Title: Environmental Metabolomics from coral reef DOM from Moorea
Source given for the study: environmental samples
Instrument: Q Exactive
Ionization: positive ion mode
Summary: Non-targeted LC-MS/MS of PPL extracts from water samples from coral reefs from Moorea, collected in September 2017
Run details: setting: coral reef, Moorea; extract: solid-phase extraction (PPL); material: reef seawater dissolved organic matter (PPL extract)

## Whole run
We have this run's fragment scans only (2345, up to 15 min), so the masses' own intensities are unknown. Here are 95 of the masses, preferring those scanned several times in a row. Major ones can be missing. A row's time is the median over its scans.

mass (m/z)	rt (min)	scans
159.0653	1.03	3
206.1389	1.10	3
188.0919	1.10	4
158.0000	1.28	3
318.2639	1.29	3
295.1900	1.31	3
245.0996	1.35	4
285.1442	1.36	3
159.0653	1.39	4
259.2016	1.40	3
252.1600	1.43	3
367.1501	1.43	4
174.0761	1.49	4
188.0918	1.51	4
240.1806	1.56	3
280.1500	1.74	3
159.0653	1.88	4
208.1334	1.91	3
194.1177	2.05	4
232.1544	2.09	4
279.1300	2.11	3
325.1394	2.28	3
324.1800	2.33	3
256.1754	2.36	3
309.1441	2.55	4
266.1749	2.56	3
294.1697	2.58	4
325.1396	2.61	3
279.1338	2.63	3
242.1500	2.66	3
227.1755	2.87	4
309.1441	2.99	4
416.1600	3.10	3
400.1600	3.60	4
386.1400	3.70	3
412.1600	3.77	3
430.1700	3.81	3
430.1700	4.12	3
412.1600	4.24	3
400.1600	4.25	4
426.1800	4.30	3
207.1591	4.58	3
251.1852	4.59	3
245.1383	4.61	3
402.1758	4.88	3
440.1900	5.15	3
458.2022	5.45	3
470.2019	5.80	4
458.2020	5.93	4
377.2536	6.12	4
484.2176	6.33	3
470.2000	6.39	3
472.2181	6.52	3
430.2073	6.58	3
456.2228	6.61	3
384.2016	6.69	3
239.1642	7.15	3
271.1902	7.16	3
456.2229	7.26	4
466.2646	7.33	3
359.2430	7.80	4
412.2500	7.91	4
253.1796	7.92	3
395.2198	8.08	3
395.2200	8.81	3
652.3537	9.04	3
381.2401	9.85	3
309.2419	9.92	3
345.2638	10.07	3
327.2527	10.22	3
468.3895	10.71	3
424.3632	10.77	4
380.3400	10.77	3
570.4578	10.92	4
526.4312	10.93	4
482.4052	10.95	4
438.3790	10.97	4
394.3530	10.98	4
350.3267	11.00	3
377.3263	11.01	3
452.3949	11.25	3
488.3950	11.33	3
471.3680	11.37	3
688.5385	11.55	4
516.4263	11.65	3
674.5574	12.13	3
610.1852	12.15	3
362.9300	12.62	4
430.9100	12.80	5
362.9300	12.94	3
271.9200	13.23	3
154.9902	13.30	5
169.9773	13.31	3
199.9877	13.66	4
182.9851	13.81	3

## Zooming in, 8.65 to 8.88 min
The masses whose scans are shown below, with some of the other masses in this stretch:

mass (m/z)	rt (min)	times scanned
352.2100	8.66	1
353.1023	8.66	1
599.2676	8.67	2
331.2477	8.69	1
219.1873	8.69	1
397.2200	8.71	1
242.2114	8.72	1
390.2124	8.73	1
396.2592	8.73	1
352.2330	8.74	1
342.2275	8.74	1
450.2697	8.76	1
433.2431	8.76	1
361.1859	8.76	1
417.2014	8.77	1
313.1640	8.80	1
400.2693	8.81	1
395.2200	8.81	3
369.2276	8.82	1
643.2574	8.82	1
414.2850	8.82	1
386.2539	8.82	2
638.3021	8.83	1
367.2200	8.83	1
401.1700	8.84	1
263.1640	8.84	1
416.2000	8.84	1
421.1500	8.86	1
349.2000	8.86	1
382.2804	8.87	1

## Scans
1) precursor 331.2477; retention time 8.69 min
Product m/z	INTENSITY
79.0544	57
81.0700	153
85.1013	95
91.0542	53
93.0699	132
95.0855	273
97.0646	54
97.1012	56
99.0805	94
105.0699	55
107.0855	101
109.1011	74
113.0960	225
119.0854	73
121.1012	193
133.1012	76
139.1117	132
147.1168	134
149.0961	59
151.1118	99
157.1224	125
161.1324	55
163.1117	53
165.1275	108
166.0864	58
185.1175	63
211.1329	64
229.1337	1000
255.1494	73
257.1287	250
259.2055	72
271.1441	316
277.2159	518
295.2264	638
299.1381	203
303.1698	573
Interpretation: Ion formula probably C18H35O5+.
Peaks: 79.0544 = C6H7+ | 81.0700 = C6H9+ | 85.1013 = C6H13+ | 91.0542 = C7H7+ | 93.0699 = C7H9+ | 95.0855 = C7H11+ | 97.0646 = C6H9O+ | 97.1012 = C7H13+ | 99.0805 = C6H11O+ | 105.0699 = C8H9+ | 107.0855 = C8H11+ | 109.1011 = C8H13+ | 113.0960 = C7H13O+ | 119.0854 = C9H11+ | 121.1012 = C9H13+ | 133.1012 = C10H13+ | 139.1117 = C9H15O+ | 147.1168 = C11H15+ | 149.0961 = C10H13O+ | 151.1118 = C10H15O+ | 157.1224 = C9H17O2+ | 161.1324 = C12H17+ | 163.1117 = C11H15O+ | 165.1275 = C11H17O+ | 185.1175 = C10H17O3+ | 259.2055 = C18H27O+ | 277.2159 = C18H29O2+ | 295.2264 = C18H31O3+

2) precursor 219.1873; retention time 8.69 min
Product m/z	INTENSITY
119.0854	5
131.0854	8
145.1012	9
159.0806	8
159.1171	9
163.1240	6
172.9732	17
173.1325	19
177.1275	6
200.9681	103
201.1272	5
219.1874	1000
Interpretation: By mass alone: 173.1325 C13H17+, 159.1171 C12H15+, 145.1012 C11H13+, 131.0854 C10H11+, 119.0854 C9H11+.

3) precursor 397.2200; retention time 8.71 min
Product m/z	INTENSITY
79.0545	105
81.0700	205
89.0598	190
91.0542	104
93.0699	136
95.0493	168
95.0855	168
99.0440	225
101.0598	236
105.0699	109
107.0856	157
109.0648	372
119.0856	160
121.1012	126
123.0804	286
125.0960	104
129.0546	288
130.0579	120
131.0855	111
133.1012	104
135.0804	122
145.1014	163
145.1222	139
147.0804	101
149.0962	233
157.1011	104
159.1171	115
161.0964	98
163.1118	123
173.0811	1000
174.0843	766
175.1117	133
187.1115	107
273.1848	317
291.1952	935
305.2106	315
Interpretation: By mass alone: 173.0811 C8H13O4+, 163.1118 C11H15O+, 159.1171 C12H15+, 157.1011 C12H13+, 149.0962 C10H13O+, 145.1222 C8H17O2+, 145.1014 C11H13+, 135.0804 C9H11O+, 133.1012 C10H13+, 131.0855 C10H11+, 129.0546 C6H9O3+, 125.0960 C8H13O+, 123.0804 C8H11O+, 121.1012 C9H13+, 119.0856 C9H11+, 109.0648 C7H9O+, 107.0856 C8H11+, 105.0699 C8H9+, 101.0598 C5H9O2+, 99.0440 C5H7O2+, 95.0855 C7H11+, 95.0493 C6H7O+, 93.0699 C7H9+, 91.0542 C7H7+, 89.0598 C4H9O2+, 81.0700 C6H9+, 79.0545 C6H7+. Possible markers: 89.0598 (polyethylene glycol unit).

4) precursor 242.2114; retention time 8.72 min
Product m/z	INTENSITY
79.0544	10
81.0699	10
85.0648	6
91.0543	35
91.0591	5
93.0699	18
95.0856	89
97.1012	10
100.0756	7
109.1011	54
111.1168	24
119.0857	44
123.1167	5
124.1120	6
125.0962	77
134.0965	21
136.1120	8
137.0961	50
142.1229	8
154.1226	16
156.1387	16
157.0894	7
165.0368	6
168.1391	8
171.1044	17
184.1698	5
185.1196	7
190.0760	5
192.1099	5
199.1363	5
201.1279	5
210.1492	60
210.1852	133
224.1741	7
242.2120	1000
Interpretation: The ion is C14H28NO2+.
Peaks: 79.0544 = C6H7+ | 81.0699 = C6H9+ | 85.0648 = C5H9O+ | 91.0543 = C7H7+ | 93.0699 = C7H9+ | 95.0856 = C7H11+ | 97.1012 = C7H13+ | 100.0756 = C5H10NO+ | 109.1011 = C8H13+ | 111.1168 = C8H15+ | 119.0857 = C9H11+ | 124.1120 = C8H14N+ | 125.0962 = C8H13O+ | 142.1229 = C8H16NO+ | 154.1226 = C9H16NO+ | 156.1387 = C9H18NO+ | 168.1391 = C10H18NO+ | 210.1852 = C13H24NO+ | 242.2120 = C14H28NO2+ (precursor)

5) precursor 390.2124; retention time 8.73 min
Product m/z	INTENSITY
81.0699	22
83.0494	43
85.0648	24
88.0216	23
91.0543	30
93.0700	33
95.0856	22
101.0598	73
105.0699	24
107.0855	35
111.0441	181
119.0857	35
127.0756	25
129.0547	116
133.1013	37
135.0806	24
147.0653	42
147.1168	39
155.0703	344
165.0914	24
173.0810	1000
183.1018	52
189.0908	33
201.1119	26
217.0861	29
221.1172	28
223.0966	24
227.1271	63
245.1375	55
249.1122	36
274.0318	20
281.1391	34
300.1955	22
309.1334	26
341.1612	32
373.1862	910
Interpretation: Likely formula C18H28O8 ([M+NH4]+, ion C18H32NO8+). Likely class: Carboxylic acids and derivatives.
Structure candidates for C18H28O8 [M+NH4]+, most likely first: 0.11 O=C1CCCCC(=O)OCCOC(=O)CCCCC(=O)OCCCCO1 (in silico) | 0.89 not listed
Peaks: 83.0494 = C5H7O+ | 101.0598 = C5H9O2+ | 111.0441 = C6H7O2+ | 129.0547 = C6H9O3+ | 147.0653 = C6H11O4+ | 155.0703 = C8H11O3+ | 173.0810 = C8H13O4+ | 183.1018 = C10H15O3+ | 227.1271 = C12H19O4+ | 245.1375 = C12H21O5+ | 373.1862 = C18H29O8+

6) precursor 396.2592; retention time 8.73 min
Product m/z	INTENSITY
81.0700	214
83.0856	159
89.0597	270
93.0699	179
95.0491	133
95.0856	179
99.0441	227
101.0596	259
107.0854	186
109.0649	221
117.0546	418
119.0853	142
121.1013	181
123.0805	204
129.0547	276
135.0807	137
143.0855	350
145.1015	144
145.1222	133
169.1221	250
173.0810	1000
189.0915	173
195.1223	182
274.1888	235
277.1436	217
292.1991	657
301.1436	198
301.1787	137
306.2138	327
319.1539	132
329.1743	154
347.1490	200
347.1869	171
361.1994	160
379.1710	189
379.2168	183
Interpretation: [M+NH4]+ of C18H34O8; a weak lead is CCCCOCCOCCOCCOCCOC(=O)CCCCC(=O)O or something close to it.
Structure candidates for C18H34O8 [M+NH4]+, most likely first: 0.16 CCCCOCCOCCOCCOCCOC(=O)CCCCC(=O)O | 0.84 not listed
Peaks: 81.0700 = C6H9+ | 83.0856 = C6H11+ | 89.0597 = C4H9O2+ | 93.0699 = C7H9+ | 95.0491 = C6H7O+ | 95.0856 = C7H11+ | 99.0441 = C5H7O2+ | 101.0596 = C5H9O2+ | 107.0854 = C8H11+ | 109.0649 = C7H9O+ | 117.0546 = C5H9O3+ | 119.0853 = C9H11+ | 121.1013 = C9H13+ | 123.0805 = C8H11O+ | 129.0547 = C6H9O3+ | 135.0807 = C9H11O+ | 143.0855 = C11H11+ | 145.1015 = C11H13+ | 145.1222 = C8H17O2+ | 169.1221 = C10H17O2+ | 173.0810 = C8H13O4+ | 189.0915 = C12H13O2+ | 195.1223 = C8H19O5+

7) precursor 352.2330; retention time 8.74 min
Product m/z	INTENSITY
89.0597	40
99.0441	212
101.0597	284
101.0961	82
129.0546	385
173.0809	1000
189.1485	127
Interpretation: Likely formula C16H30O7 ([M+NH4]+, ion C16H34NO7+).
Structure candidates for C16H30O7 [M+NH4]+, most likely first: 0.18 CCCCOCCOCCOCCOC(=O)CCCC(=O)OC (in silico) | 0.82 not listed
Peaks: 99.0441 = C5H7O2+ | 101.0597 = C5H9O2+ | 101.0961 = C6H13O+ | 129.0546 = C6H9O3+ | 173.0809 = C8H13O4+ | 189.1485 = C10H21O3+

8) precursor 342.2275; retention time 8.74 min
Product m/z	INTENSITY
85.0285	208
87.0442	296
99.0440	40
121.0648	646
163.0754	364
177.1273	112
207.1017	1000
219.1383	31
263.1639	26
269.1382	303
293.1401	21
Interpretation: Likely formula C18H28O5 ([M+NH4]+, ion C18H32NO5+). Likely class: Benzene and substituted derivatives.
Structure candidates for C18H28O5 [M+NH4]+, most likely first: 0.17 Cc1cc(CCC(=O)OCCOCCO)cc(C(C)(C)C)c1O (in silico) | 0.83 not listed
Peaks: 85.0285 = C4H5O2+ | 87.0442 = C4H7O2+ | 99.0440 = C5H7O2+ | 121.0648 = C8H9O+ | 163.0754 = C10H11O2+ | 177.1273 = C12H17O+ | 269.1382 = C14H21O5+

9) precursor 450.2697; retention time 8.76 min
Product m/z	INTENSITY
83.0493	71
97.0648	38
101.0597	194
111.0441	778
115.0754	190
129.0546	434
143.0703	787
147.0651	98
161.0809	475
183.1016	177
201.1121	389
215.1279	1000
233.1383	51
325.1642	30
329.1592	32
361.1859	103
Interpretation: Likely formula C21H36O9 ([M+NH4]+, ion C21H40NO9+).
Peaks: 83.0493 = C5H7O+ | 101.0597 = C5H9O2+ | 111.0441 = C6H7O2+ | 115.0754 = C6H11O2+ | 129.0546 = C6H9O3+ | 143.0703 = C7H11O3+ | 147.0651 = C6H11O4+ | 161.0809 = C7H13O4+ | 183.1016 = C10H15O3+ | 201.1121 = C10H17O4+ | 215.1279 = C11H19O4+ | 233.1383 = C11H21O5+ | 361.1859 = C17H29O8+

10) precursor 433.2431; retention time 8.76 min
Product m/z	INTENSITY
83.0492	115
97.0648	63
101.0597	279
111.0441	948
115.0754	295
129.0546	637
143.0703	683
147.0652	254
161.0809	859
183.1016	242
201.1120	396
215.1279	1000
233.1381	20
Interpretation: Appears at about the same time as scan 9, and together they fit one molecule, C21H36O9, as [M+NH4]+ there and [M+H]+ here. That would make the ion C21H37O9+.
Peaks: 83.0492 = C5H7O+ | 97.0648 = C6H9O+ | 101.0597 = C5H9O2+ | 111.0441 = C6H7O2+ | 115.0754 = C6H11O2+ | 129.0546 = C6H9O3+ | 143.0703 = C7H11O3+ | 147.0652 = C6H11O4+ | 161.0809 = C7H13O4+ | 183.1016 = C10H15O3+ | 201.1120 = C10H17O4+ | 215.1279 = C11H19O4+

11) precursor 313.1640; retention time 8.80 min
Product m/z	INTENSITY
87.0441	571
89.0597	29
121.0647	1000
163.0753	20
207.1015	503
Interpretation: Likely formula C16H24O6 ([M+H]+, ion C16H25O6+).
Structure candidates for C16H24O6 [M+H]+, most likely first: 0.16 COc1ccc(CCC(=O)OCCOCCOCCO)cc1 (in silico) | 0.84 not listed
Peaks: 87.0441 = C4H7O2+ | 121.0647 = C8H9O+ | 207.1015 = C12H15O3+

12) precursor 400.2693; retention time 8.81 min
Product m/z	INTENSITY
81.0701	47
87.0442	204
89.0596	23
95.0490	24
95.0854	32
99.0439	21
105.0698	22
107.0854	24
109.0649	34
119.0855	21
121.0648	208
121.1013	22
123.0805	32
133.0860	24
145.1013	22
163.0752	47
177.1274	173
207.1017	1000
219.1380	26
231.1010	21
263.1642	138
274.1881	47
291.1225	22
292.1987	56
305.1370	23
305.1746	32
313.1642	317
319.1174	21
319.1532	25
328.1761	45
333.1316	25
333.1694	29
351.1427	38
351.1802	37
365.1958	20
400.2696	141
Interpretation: [M+NH4]+ of C21H34O6; best candidate, uncertain: COCCOCCOCCOC(=O)CCc1cc(C)c(O)c(C(C)(C)C)c1.
Structure candidates for C21H34O6 [M+NH4]+, most likely first: 0.52 COCCOCCOCCOC(=O)CCc1cc(C)c(O)c(C(C)(C)C)c1 | 0.48 not listed
Peaks: 81.0701 = C6H9+ | 87.0442 = C4H7O2+ | 121.0648 = C8H9O+ | 163.0752 = C10H11O2+ | 177.1274 = C12H17O+ | 207.1017 = C12H15O3+ | 313.1642 = C16H25O6+ | 328.1761 = C16H26NO6+ | 400.2696 = C21H38NO6+ (precursor)

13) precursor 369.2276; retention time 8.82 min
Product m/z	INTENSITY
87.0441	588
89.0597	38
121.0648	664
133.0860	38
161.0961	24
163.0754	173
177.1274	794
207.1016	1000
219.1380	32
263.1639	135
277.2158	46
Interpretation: [M+H]+ of C20H32O6, probably Cc1cc(CCC(=O)OCCOCCOCCO)cc(C(C)(C)C)c1O. Likely class: Benzene and substituted derivatives.
Structure candidates for C20H32O6 [M+H]+, most likely first: 0.72 Cc1cc(CCC(=O)OCCOCCOCCO)cc(C(C)(C)C)c1O | 0.28 not listed
Peaks: 87.0441 = C4H7O2+ | 121.0648 = C8H9O+ | 163.0754 = C10H11O2+ | 177.1274 = C12H17O+ | 207.1016 = C12H15O3+ | 263.1639 = C16H23O3+ | 277.2158 = C18H29O2+

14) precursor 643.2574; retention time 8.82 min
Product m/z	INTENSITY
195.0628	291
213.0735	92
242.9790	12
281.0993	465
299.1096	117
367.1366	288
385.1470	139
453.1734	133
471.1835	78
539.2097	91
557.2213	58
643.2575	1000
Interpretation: [M+Na]+ of C28H44O15, probably CC(O)CC(=O)OC(C)CC(=O)OC(C)CC(=O)OC(C)CC(=O)OC(C)CC(=O)OC(C)CC(=O)OC(C)CC(=O)O. Likely class: Carboxylic acids and derivatives.
Structure candidates for C28H44O15 [M+Na]+, most likely first: 0.80 CC(O)CC(=O)OC(C)CC(=O)OC(C)CC(=O)OC(C)CC(=O)OC(C)CC(=O)OC(C)CC(=O)OC(C)CC(=O)O | 0.20 not listed
Peaks: 195.0628 = C8H12NaO4+ | 213.0735 = C8H14NaO5+ | 281.0993 = C12H18NaO6+ | 299.1096 = C12H20NaO7+ | 367.1366 = C16H24NaO8+ | 385.1470 = C16H26NaO9+ | 453.1734 = C20H30NaO10+ | 471.1835 = C20H32NaO11+ | 539.2097 = C24H36NaO12+ | 643.2575 = C28H44NaO15+ (precursor)

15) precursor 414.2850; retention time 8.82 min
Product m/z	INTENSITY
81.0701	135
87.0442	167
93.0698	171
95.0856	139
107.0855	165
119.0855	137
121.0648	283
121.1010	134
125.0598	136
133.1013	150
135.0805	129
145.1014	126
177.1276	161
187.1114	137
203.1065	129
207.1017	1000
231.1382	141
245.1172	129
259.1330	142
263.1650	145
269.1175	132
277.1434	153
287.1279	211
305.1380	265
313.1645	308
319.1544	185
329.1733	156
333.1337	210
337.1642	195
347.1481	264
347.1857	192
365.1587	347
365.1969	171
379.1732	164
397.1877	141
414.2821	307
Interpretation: Likely formula C22H36O6 ([M+NH4]+, ion C22H40NO6+). A better scan would help confirm this.
Peaks: 81.0701 = C6H9+ | 87.0442 = C4H7O2+ | 93.0698 = C7H9+ | 95.0856 = C7H11+ | 107.0855 = C8H11+ | 119.0855 = C9H11+ | 121.0648 = C8H9O+ | 121.1010 = C9H13+ | 125.0598 = C7H9O2+ | 133.1013 = C10H13+ | 135.0805 = C9H11O+ | 145.1014 = C11H13+ | 177.1276 = C12H17O+ | 187.1114 = C13H15O+ | 203.1065 = C13H15O2+ | 207.1017 = C12H15O3+ | 313.1645 = C16H25O6+ | 414.2821 = C22H40NO6+ (precursor)

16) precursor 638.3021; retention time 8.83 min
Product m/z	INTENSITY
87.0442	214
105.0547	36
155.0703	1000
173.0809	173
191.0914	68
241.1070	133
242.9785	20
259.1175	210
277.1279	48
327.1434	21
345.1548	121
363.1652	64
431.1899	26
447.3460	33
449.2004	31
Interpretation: Elutes with scan 14, and the two masses fit one molecule, C28H44O15, as [M+Na]+ there and [M+NH4]+ here. [M+NH4]+ of C28H44O15, probably CC(O)CC(=O)OC(C)CC(=O)OC(C)CC(=O)OC(C)CC(=O)OC(C)CC(=O)OC(C)CC(=O)OC(C)CC(=O)O. Likely class: Carboxylic acids and derivatives.
Structure candidates for C28H44O15 [M+NH4]+, most likely first: 0.75 CC(O)CC(=O)OC(C)CC(=O)OC(C)CC(=O)OC(C)CC(=O)OC(C)CC(=O)OC(C)CC(=O)OC(C)CC(=O)O | 0.25 not listed
Peaks: 87.0442 = C4H7O2+ | 155.0703 = C8H11O3+ | 173.0809 = C8H13O4+ | 191.0914 = C8H15O5+ | 241.1070 = C12H17O5+ | 259.1175 = C12H19O6+ | 277.1279 = C12H21O7+ | 345.1548 = C16H25O8+ | 363.1652 = C16H27O9+

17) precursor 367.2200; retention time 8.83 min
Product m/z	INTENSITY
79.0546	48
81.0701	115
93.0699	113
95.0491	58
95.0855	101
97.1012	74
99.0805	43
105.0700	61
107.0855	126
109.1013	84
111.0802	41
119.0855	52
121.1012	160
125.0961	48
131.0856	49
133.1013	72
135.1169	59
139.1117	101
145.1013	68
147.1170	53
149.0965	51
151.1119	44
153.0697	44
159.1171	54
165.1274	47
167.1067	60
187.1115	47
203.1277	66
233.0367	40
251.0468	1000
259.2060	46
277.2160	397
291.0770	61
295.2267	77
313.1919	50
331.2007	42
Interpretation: By mass alone: 159.1171 C12H15+, 149.0965 C10H13O+, 147.1170 C11H15+, 145.1013 C11H13+, 139.1117 C9H15O+, 135.1169 C10H15+, 133.1013 C10H13+, 121.1012 C9H13+, 119.0855 C9H11+, 109.1013 C8H13+, 107.0855 C8H11+, 105.0700 C8H9+, 97.1012 C7H13+, 95.0855 C7H11+, 95.0491 C6H7O+, 93.0699 C7H9+, 81.0701 C6H9+.

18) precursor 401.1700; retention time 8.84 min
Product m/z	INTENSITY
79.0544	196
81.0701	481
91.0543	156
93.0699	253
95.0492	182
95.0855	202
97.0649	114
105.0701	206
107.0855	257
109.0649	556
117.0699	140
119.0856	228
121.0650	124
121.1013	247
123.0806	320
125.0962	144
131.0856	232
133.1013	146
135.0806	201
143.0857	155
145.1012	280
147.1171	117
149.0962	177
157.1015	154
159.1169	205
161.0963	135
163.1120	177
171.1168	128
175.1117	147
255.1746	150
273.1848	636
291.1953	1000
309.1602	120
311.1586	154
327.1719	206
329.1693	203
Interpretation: By mass alone: 171.1168 C13H15+, 163.1120 C11H15O+, 159.1169 C12H15+, 157.1015 C12H13+, 149.0962 C10H13O+, 147.1171 C11H15+, 145.1012 C11H13+, 143.0857 C11H11+, 135.0806 C9H11O+, 133.1013 C10H13+, 131.0856 C10H11+, 125.0962 C8H13O+, 123.0806 C8H11O+, 121.1013 C9H13+, 121.0650 C8H9O+, 119.0856 C9H11+, 117.0699 C9H9+, 109.0649 C7H9O+, 107.0855 C8H11+, 105.0701 C8H9+, 97.0649 C6H9O+, 95.0855 C7H11+, 95.0492 C6H7O+, 93.0699 C7H9+, 91.0543 C7H7+, 81.0701 C6H9+, 79.0544 C6H7+. Possible markers: 91.0543 (benzyl or tropylium).

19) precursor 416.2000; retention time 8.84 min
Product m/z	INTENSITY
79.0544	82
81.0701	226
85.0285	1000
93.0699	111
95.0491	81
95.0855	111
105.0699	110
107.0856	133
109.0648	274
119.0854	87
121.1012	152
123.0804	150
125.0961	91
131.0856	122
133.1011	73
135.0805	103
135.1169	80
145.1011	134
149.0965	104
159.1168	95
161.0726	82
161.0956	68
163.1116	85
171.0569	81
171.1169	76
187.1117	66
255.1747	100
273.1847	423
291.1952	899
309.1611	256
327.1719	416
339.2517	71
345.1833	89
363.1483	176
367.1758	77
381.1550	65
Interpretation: Tentative formulas, best first: C22H30N3O3S+ 0.57. The first would be C22H29N3O3S as [M+H]+. Assuming C22H30N3O3S+: assigned product ions: 291.1952 C18H27O3+, 273.1847 C18H25O2+, 255.1747 C18H23O+, 187.1117 C13H15O+, 171.1169 C13H15+, 163.1116 C11H15O+, 161.0956 C11H13O+, 159.1168 C12H15+, 149.0965 C10H13O+, 145.1011 C11H13+, 135.1169 C10H15+, 135.0805 C9H11O+, 133.1011 C10H13+, 131.0856 C10H11+, 125.0961 C8H13O+, 123.0804 C8H11O+, 121.1012 C9H13+, 119.0854 C9H11+, 109.0648 C7H9O+, 107.0856 C8H11+, 105.0699 C8H9+, 95.0855 C7H11+, 95.0491 C6H7O+, 93.0699 C7H9+, 85.0285 C4H5O2+, 81.0701 C6H9+, 79.0544 C6H7+.

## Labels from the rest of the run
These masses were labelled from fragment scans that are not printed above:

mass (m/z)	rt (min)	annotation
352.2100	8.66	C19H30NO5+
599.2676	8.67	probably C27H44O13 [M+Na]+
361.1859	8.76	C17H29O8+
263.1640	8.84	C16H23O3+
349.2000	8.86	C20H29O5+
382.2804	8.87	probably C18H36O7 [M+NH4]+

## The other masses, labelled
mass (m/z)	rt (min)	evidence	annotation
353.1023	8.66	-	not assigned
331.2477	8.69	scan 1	tentatively C18H35O5+
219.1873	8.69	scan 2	not assigned
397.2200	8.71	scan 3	not assigned
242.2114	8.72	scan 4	C14H28NO2+
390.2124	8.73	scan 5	probably C18H28O8 [M+NH4]+
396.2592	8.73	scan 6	tentatively CCCCOCCOCCOCCOCCOC(=O)CCCCC(=O)O or an isomer, C18H34O8 [M+NH4]+, usually a lab contaminant
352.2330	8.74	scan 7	probably C16H30O7 [M+NH4]+
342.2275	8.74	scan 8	probably C18H28O5 [M+NH4]+
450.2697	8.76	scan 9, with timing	probably [M+NH4]+ of the molecule that gives 433.2431 (C21H36O9)
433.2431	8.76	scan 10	probably C21H36O9 [M+H]+
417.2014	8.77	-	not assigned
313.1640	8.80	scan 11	probably C16H24O6 [M+H]+
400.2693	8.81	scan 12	tentatively COCCOCCOCCOC(=O)CCc1cc(C)c(O)c(C(C)(C)C)c1, C21H34O6 [M+NH4]+, usually a lab contaminant
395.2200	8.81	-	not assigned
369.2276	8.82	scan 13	likely Cc1cc(CCC(=O)OCCOCCOCCO)cc(C(C)(C)C)c1O, C20H32O6 [M+H]+, usually a lab contaminant
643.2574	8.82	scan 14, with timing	probably [M+Na]+ of the molecule that gives 638.3021 (C28H44O15), usually a lab contaminant
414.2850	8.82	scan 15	probably C22H36O6 [M+NH4]+
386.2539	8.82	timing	probably [M+NH4]+ of the molecule that gives 369.2276 (likely Cc1cc(CCC(=O)OCCOCCOCCO)cc(C(C)(C)C)c1O), usually a lab contaminant
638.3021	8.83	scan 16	likely CC(O)CC(=O)OC(C)CC(=O)OC(C)CC(=O)OC(C)CC(=O)OC(C)CC(=O)OC(C)CC(=O)OC(C)CC(=O)O, C28H44O15 [M+NH4]+, usually a lab contaminant
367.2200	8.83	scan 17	not assigned
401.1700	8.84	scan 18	not assigned
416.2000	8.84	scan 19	not assigned
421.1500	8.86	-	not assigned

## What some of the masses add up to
- At 8.76 min, 2 masses probably come from one molecule, C21H36O9: 433.2431 [M+H]+ and 450.2697 [M+NH4]+.
- At 8.82 min, 2 masses probably come from one molecule, likely Cc1cc(CCC(=O)OCCOCCOCCO)cc(C(C)(C)C)c1O (C20H32O6), usually a lab contaminant: 369.2276 [M+H]+ and 386.2539 [M+NH4]+.
- At 8.83 min, 2 masses probably come from one molecule, likely CC(O)CC(=O)OC(C)CC(=O)OC(C)CC(=O)OC(C)CC(=O)OC(C)CC(=O)OC(C)CC(=O)OC(C)CC(=O)O (C28H44O15), usually a lab contaminant: 638.3021 [M+NH4]+ and 643.2574 [M+Na]+.